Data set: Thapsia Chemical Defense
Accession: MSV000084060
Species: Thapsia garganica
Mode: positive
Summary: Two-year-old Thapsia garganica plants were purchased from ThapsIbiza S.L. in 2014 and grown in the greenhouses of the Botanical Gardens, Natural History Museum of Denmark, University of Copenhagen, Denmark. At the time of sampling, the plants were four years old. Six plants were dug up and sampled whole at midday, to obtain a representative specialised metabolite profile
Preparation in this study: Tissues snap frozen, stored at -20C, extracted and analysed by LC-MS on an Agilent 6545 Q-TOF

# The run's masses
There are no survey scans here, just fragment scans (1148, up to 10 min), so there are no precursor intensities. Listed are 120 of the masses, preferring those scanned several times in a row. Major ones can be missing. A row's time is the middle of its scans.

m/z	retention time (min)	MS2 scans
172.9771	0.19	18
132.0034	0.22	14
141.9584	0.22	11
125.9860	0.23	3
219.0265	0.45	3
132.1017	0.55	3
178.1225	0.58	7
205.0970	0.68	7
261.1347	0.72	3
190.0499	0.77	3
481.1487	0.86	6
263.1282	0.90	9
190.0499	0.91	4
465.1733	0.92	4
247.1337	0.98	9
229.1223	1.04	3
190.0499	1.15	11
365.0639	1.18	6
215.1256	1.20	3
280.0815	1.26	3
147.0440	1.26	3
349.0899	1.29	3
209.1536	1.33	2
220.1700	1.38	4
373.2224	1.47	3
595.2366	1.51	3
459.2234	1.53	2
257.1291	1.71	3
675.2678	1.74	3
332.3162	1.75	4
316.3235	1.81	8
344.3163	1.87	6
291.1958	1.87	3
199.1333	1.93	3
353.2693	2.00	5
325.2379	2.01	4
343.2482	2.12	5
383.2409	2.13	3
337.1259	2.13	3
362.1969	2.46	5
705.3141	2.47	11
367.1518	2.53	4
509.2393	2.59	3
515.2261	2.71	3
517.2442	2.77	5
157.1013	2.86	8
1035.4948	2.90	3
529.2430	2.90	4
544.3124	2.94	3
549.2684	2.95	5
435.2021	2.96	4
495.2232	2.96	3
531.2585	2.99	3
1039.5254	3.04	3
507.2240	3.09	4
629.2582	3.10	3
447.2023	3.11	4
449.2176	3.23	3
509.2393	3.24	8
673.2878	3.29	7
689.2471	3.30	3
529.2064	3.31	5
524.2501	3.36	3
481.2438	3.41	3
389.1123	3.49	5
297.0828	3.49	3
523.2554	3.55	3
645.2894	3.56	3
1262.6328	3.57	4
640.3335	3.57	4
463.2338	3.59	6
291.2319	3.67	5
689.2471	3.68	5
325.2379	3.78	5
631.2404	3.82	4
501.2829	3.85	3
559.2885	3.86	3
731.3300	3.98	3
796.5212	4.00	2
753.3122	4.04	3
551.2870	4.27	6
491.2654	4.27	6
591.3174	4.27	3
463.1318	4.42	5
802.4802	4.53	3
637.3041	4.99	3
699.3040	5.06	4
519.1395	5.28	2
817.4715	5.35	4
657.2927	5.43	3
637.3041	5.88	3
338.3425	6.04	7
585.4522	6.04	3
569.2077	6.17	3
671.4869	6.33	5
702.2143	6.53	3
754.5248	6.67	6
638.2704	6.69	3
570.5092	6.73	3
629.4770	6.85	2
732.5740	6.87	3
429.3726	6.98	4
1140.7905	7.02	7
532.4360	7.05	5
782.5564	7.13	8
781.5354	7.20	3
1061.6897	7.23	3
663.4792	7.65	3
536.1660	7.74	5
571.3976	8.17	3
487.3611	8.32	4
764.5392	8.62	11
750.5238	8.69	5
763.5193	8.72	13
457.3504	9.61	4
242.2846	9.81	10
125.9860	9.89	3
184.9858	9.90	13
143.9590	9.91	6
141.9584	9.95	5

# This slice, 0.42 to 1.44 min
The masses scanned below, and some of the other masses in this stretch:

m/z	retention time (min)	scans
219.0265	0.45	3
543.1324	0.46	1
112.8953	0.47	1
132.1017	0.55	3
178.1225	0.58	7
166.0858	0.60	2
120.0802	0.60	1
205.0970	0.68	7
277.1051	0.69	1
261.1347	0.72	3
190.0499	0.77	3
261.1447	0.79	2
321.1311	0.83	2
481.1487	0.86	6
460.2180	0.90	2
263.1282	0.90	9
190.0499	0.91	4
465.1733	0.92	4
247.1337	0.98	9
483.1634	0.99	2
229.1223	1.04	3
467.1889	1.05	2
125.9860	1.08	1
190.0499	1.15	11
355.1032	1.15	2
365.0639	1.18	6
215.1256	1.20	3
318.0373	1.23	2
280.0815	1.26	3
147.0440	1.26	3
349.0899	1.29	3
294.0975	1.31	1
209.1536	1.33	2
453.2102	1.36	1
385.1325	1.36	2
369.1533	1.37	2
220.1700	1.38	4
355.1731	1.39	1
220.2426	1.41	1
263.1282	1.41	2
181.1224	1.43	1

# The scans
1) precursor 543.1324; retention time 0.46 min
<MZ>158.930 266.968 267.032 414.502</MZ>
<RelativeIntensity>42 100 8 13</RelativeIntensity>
Tentative composition C18H32KO16+. (p = 0.51).
Peak assignments: 267.032: C8H11O10+

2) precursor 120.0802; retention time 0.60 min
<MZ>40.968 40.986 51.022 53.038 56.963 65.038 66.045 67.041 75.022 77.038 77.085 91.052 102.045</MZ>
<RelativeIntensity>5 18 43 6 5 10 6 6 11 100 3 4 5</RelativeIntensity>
The ion is C8H10N+. (p = 1.00). Likely class: Benzene and substituted derivatives.
Peak assignments: 77.038: C6H5+ (loss of C2H5N) | 65.038: C5H5+ (loss of C3H5N) | 53.038: C4H5+ (loss of C4H5N) | 51.022: C4H3+ (loss of C4H7N)

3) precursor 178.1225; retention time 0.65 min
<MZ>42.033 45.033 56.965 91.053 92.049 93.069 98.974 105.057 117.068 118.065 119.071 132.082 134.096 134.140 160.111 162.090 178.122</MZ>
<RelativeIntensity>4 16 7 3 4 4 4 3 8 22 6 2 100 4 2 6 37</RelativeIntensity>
Ion C11H16NO+, likely [M+H]+ of C11H15NO; structure open. (p = 0.91).
Peak assignments: 178.122: C11H16NO+ (precursor) | 162.090: C10H12NO+ (loss of CH4) | 134.096: C9H12N+ (loss of C2H4O) | 118.065: C8H8N+ (loss of C3H8O) | 45.033: C2H5O+ (loss of C9H11N)

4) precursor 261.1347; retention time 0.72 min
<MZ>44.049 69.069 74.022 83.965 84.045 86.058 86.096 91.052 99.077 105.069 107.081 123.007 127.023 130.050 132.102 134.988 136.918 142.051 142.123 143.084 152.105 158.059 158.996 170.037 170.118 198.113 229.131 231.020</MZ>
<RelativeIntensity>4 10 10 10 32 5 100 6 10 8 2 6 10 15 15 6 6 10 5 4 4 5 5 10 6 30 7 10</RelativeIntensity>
By mass alone: 105.069 C8H9+, 86.096 C5H12N+, 84.045 C4H6NO+, 69.069 C5H9+. Formula: undetermined. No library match.

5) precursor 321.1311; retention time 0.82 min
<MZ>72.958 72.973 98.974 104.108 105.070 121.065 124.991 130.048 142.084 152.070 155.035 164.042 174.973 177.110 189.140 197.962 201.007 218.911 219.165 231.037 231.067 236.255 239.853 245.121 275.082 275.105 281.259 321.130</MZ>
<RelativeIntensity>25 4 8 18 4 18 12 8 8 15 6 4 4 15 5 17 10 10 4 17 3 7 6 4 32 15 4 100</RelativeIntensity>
By mass alone: 105.070 C8H9+, 104.108 C5H14NO+. Formula: undetermined. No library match.

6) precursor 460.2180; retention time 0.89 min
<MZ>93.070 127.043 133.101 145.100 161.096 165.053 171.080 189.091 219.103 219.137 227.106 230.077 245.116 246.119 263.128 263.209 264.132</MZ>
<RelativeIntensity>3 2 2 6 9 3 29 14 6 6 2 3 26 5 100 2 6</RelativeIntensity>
Ion C21H34NO10+, likely [M+NH4]+ of C21H30O10; structure open. (p = 0.97).
Peak assignments: 263.128: C15H19O4+ (loss of C6H15NO6) | 245.116: C15H17O3+ | 219.137: C14H19O2+ | 189.091: C12H13O2+ | 171.080: C12H11O+ | 161.096: C11H13O+ | 145.100: C11H13+

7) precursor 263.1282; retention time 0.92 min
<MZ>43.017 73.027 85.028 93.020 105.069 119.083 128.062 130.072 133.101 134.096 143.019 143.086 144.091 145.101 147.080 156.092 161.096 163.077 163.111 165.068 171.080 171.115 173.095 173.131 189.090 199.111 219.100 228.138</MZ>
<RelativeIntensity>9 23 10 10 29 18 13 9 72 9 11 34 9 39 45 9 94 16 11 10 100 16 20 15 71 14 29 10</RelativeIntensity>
The ion is C15H19O4+. (p = 1.00).
Peak assignments: 219.100: C13H15O3+ (loss of C2H4O) | 199.111: C14H15O+ (loss of CH2O2 + H2O) | 189.090: C12H13O2+ (loss of C3H6O2) | 173.095: C12H13O+ (loss of C3H6O3) | 171.115: C13H15+ (loss of C2H4O4) | 171.080: C12H11O+ (loss of C3H8O3) | 163.111: C11H15O+ (loss of C4H4O3) | 161.096: C11H13O+ (loss of C4H6O3) | 147.080: C10H11O+ (loss of C5H8O3) | 145.101: C11H13+ (loss of C4H6O4) | 143.086: C11H11+ (loss of C4H8O4) | 133.101: C10H13+ (loss of C5H6O4) | 128.062: C10H8+• | 105.069: C8H9+ (loss of C7H10O4) | 85.028: C4H5O2+ (loss of C11H14O2) | 73.027: C3H5O2+ (loss of C12H14O2) | 43.017: C2H3O+

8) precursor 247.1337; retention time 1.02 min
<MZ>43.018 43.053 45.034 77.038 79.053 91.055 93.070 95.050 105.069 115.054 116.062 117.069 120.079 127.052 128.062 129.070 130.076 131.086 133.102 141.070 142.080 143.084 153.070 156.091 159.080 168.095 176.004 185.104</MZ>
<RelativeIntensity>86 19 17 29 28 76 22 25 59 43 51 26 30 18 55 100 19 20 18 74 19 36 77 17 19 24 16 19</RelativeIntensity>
The ion is best explained as C15H19O3+.
Peak assignments: 159.080: C11H11O+ (loss of C4H8O2) | 153.070: C12H9+ | 143.084: C11H11+ (loss of C4H8O3) | 141.070: C11H9+ (loss of C4H10O3) | 131.086: C10H11+ (loss of C5H8O3) | 129.070: C10H9+ (loss of C5H10O3) | 128.062: C10H8+• | 117.069: C9H9+ (loss of C6H10O3) | 116.062: C9H8+• | 115.054: C9H7+ (loss of C6H12O3) | 105.069: C8H9+ (loss of C7H10O3) | 93.070: C7H9+ (loss of C8H10O3) | 77.038: C6H5+ (loss of C9H14O3) | 45.034: C2H5O+ | 43.053: C3H7+ | 43.018: C2H3O+

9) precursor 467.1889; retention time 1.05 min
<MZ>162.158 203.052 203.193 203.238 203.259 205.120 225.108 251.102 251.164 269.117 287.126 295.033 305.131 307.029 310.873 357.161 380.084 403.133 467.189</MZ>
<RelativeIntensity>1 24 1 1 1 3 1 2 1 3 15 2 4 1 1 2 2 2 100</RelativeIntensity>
Ion C21H32NaO10+, likely [M+Na]+ of C21H32O10; structure open. (p = 0.91).
Peak assignments: 467.189: C21H32NaO10+ (precursor) | 287.126: C15H20NaO4+ (loss of C6H12O6) | 251.164: C15H23O3+ | 225.108: C10H18NaO4+ | 205.120: C11H18NaO2+ | 203.052: C6H12NaO6+

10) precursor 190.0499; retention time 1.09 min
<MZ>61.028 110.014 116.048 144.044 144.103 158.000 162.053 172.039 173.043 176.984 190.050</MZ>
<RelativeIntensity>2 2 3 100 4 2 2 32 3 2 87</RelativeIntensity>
Likely Kynurenic acid, O=C(O)c1cc(=O)c2ccccc2[nH]1 (C10H7NO3, [M+H]+). (p = 0.78).
Possible structures for C10H7NO3 [M+H]+ (probability): Kynurenic acid, O=C(O)c1cc(=O)c2ccccc2[nH]1, p=0.78 | 8-hydroxy-2-quinolinecarboxylic acid, O=C(O)c1ccc2cccc(O)c2n1, p=0.04 | not listed, p=0.18
Peak assignments: 190.050: C10H8NO3+ (precursor) | 172.039: C10H6NO2+ (loss of H2O) | 144.044: C9H6NO+ (loss of CH2O2)

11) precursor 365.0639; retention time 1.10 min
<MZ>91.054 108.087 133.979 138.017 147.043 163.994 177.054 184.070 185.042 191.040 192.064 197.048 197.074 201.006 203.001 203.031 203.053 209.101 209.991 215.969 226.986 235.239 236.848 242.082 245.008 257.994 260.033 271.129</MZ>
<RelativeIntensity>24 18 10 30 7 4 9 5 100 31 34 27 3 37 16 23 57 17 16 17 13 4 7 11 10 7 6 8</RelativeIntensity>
Tentative composition C15H18KO8+. Another ion of the same compound would help confirm this. (p = 0.65).
Peak assignments: 209.991: C7H7KO5+• | 203.053: C8H11O6+ (loss of C7H7KO2) | 203.031: C6H12KO5+ (loss of C9H6O3) | 185.042: C8H9O5+ (loss of C7H9KO3) | 177.054: C10H9O3+ (loss of C5H9KO5) | 147.043: C9H7O2+ | 91.054: C7H7+

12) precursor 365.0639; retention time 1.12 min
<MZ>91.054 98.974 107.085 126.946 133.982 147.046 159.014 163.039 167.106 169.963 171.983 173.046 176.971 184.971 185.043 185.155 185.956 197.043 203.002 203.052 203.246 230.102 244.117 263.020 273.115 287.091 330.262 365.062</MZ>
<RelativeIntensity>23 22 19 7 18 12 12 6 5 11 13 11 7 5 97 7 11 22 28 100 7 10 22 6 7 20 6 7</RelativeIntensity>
By mass alone: 107.085 C8H11+, 91.054 C7H7+. Ranked ion formulas (unconfirmed): C12H17N2O9S+ 0.12. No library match.

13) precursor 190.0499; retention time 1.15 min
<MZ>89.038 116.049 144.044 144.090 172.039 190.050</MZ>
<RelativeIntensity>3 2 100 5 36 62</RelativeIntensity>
Likely Kynurenic acid, O=C(O)c1cc(=O)c2ccccc2[nH]1 (C10H7NO3, [M+H]+). (p = 0.78).
Possible structures for C10H7NO3 [M+H]+ (probability): Kynurenic acid, O=C(O)c1cc(=O)c2ccccc2[nH]1, p=0.78 | 8-hydroxy-2-quinolinecarboxylic acid, O=C(O)c1ccc2cccc(O)c2n1, p=0.04 | not listed, p=0.18
Peak assignments: 190.050: C10H8NO3+ (precursor) | 172.039: C10H6NO2+ (loss of H2O) | 144.044: C9H6NO+ (loss of CH2O2)

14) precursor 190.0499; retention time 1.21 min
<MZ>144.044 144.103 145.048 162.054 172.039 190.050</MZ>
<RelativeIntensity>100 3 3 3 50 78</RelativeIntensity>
Likely Kynurenic acid, O=C(O)c1cc(=O)c2ccccc2[nH]1 (C10H7NO3, [M+H]+). (p = 0.78).
Possible structures for C10H7NO3 [M+H]+ (probability): Kynurenic acid, O=C(O)c1cc(=O)c2ccccc2[nH]1, p=0.78 | 8-hydroxy-2-quinolinecarboxylic acid, O=C(O)c1ccc2cccc(O)c2n1, p=0.04 | not listed, p=0.18
Peak assignments: 190.050: C10H8NO3+ (precursor) | 172.039: C10H6NO2+ (loss of H2O) | 144.044: C9H6NO+ (loss of CH2O2)

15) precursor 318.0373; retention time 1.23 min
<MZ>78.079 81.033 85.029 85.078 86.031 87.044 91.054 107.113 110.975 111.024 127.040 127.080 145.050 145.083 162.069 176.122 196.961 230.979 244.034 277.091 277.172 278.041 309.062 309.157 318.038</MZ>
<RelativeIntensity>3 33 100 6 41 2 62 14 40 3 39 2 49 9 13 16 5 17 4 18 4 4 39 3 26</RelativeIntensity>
The ion is C13H13KNO6+. Another ion of the same compound would help confirm this.

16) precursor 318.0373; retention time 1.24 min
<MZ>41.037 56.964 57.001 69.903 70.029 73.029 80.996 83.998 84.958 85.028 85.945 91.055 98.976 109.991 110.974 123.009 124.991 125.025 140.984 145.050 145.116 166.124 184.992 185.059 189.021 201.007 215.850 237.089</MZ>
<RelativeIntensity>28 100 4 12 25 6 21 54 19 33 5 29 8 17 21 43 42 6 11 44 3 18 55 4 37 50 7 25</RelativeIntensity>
The ion is C13H13KNO6+. Another ion of the same compound would help confirm this. Much of the strong signal is not assigned to this ion.

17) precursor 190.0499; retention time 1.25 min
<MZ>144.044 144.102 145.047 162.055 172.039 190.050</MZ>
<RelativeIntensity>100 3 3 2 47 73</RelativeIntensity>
Likely Kynurenic acid, O=C(O)c1cc(=O)c2ccccc2[nH]1 (C10H7NO3, [M+H]+). (p = 0.78).
Possible structures for C10H7NO3 [M+H]+ (probability): Kynurenic acid, O=C(O)c1cc(=O)c2ccccc2[nH]1, p=0.78 | 8-hydroxy-2-quinolinecarboxylic acid, O=C(O)c1ccc2cccc(O)c2n1, p=0.04 | not listed, p=0.18
Peak assignments: 190.050: C10H8NO3+ (precursor) | 172.039: C10H6NO2+ (loss of H2O) | 144.044: C9H6NO+ (loss of CH2O2)

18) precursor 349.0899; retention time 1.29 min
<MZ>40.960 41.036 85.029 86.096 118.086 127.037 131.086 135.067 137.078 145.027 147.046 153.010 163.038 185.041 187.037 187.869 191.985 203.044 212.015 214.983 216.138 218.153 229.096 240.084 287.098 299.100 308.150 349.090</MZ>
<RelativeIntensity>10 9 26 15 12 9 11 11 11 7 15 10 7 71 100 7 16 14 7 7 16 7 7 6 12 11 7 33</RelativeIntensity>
Precursor loses C6H10O5 to 187.037. By mass alone: 131.086 C10H11+, 118.086 C5H12NO2+, 86.096 C5H12N+, 85.029 C4H5O2+. Formula: undetermined. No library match.

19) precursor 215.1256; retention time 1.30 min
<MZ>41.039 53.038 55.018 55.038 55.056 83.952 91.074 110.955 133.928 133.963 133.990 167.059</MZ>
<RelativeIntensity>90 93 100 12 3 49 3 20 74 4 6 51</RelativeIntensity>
By mass alone: 55.018 C3H3O+. Formula: undetermined. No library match.

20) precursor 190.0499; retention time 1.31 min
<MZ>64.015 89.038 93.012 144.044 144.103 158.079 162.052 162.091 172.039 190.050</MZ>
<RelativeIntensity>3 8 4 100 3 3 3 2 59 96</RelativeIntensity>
Likely Kynurenic acid, O=C(O)c1cc(=O)c2ccccc2[nH]1 (C10H7NO3, [M+H]+). (p = 0.78).
Possible structures for C10H7NO3 [M+H]+ (probability): Kynurenic acid, O=C(O)c1cc(=O)c2ccccc2[nH]1, p=0.78 | 8-hydroxy-2-quinolinecarboxylic acid, O=C(O)c1ccc2cccc(O)c2n1, p=0.04 | not listed, p=0.18
Peak assignments: 190.050: C10H8NO3+ (precursor) | 172.039: C10H6NO2+ (loss of H2O) | 144.044: C9H6NO+ (loss of CH2O2) | 89.038: C7H5+ (loss of C3H3NO3)

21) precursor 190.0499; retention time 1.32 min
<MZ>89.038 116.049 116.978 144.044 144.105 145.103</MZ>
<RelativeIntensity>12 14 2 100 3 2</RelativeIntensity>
Likely Kynurenic acid, O=C(O)c1cc(=O)c2ccccc2[nH]1 (C10H7NO3, [M+H]+). (p = 0.74).
Possible structures for C10H7NO3 [M+H]+ (probability): Kynurenic acid, O=C(O)c1cc(=O)c2ccccc2[nH]1, p=0.74 | 8-hydroxy-2-quinolinecarboxylic acid, O=C(O)c1ccc2cccc(O)c2n1, p=0.04 | not listed, p=0.22
Peak assignments: 144.044: C9H6NO+ (loss of CH2O2) | 116.049: C8H6N+ (loss of C2H2O3) | 89.038: C7H5+ (loss of C3H3NO3)

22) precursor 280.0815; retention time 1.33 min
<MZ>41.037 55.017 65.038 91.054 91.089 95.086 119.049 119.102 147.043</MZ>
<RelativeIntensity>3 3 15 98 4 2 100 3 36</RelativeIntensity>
The ion is C13H14NO6+. (p = 0.99). Likely class: Carboxylic acids and derivatives.
Peak assignments: 147.043: C9H7O2+ (loss of C4H7NO4) | 119.049: C8H7O+ (loss of C5H7NO5) | 91.054: C7H7+ (loss of C6H7NO6) | 65.038: C5H5+

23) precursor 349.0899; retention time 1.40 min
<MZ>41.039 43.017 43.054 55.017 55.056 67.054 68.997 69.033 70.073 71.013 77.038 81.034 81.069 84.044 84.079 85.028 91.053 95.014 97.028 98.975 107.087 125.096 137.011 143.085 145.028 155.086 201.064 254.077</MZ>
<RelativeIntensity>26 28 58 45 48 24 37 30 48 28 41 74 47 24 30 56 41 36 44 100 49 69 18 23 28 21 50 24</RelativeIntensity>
Ion C15H18NaO8+, likely [M+Na]+ of C15H18O8; structure open. A better scan would help confirm this. (p = 0.82).
Possible structures for C15H18O8 [M+Na]+ (probability): O=C(O)C=Cc1ccccc1OC1OC(CO)C(O)C(O)C1O, p=0.08 | O=C(C=C(O)c1ccccc1)OC1OC(CO)C(O)C(O)C1O, p=0.03 | O=C(O)C=Cc1ccc(OC2OC(CO)C(O)C(O)C2O)cc1, p=0.03 | not listed, p=0.86
Peak assignments: 155.086: C12H11+ (loss of C3H7NaO8) | 145.028: C9H5O2+ | 143.085: C11H11+ | 125.096: C8H13O+ | 97.028: C5H5O2+ | 91.053: C7H7+ | 85.028: C4H5O2+ | 81.069: C6H9+ | 81.034: C5H5O+ | 77.038: C6H5+ | 71.013: C3H3O2+ | 69.033: C4H5O+ | 68.997: C3HO2+ | 67.054: C5H7+ | 55.017: C3H3O+ | 43.054: C3H7+ | 43.017: C2H3O+ | 41.039: C3H5+

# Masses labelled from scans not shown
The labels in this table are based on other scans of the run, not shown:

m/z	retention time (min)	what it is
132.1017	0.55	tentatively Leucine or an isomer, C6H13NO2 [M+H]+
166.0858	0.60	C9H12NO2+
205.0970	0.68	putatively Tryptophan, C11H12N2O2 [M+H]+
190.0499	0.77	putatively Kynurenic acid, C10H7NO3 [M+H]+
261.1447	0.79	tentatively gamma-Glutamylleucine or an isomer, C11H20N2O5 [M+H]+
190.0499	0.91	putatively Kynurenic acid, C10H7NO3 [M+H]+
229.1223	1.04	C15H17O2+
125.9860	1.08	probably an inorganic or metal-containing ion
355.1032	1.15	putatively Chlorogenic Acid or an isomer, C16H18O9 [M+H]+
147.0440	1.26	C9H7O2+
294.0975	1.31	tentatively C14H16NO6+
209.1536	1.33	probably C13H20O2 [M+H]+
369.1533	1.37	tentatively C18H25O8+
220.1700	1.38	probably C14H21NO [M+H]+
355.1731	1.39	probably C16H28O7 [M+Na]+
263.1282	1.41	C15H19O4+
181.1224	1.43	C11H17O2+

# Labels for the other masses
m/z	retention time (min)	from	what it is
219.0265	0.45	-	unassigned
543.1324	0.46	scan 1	tentatively C18H32KO16+
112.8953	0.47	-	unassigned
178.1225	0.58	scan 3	probably C11H15NO [M+H]+
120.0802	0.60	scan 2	C8H10N+
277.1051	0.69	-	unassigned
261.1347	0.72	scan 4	unassigned
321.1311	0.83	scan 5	unassigned
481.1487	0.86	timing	probably [M+K]+ of the molecule that gives 460.2180 (C21H30O10)
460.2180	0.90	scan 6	probably C21H30O10 [M+NH4]+
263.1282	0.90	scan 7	C15H19O4+
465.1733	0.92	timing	probably [M+Na]+ of the molecule that gives 460.2180 (C21H30O10)
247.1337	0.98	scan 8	C15H19O3+
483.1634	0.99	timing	probably [M+K]+ of the molecule that gives 467.1889 (C21H32O10)
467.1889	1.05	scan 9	probably C21H32O10 [M+Na]+
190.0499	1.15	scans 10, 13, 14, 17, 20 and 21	likely Kynurenic acid, C10H7NO3 [M+H]+
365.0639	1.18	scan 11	tentatively C15H18KO8+
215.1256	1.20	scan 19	unassigned
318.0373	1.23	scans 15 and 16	probably C13H13KNO6+
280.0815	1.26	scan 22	C13H14NO6+
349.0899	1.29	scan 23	probably C15H18O8 [M+Na]+
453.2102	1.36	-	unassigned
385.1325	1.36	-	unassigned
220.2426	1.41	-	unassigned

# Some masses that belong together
- At 0.90 min, 3 masses probably come from one molecule, C21H30O10: 460.2180 [M+NH4]+, 465.1733 [M+Na]+ and 481.1487 [M+K]+.
- At 1.05 min, 2 masses probably come from one molecule, C21H32O10: 467.1889 [M+Na]+ and 483.1634 [M+K]+.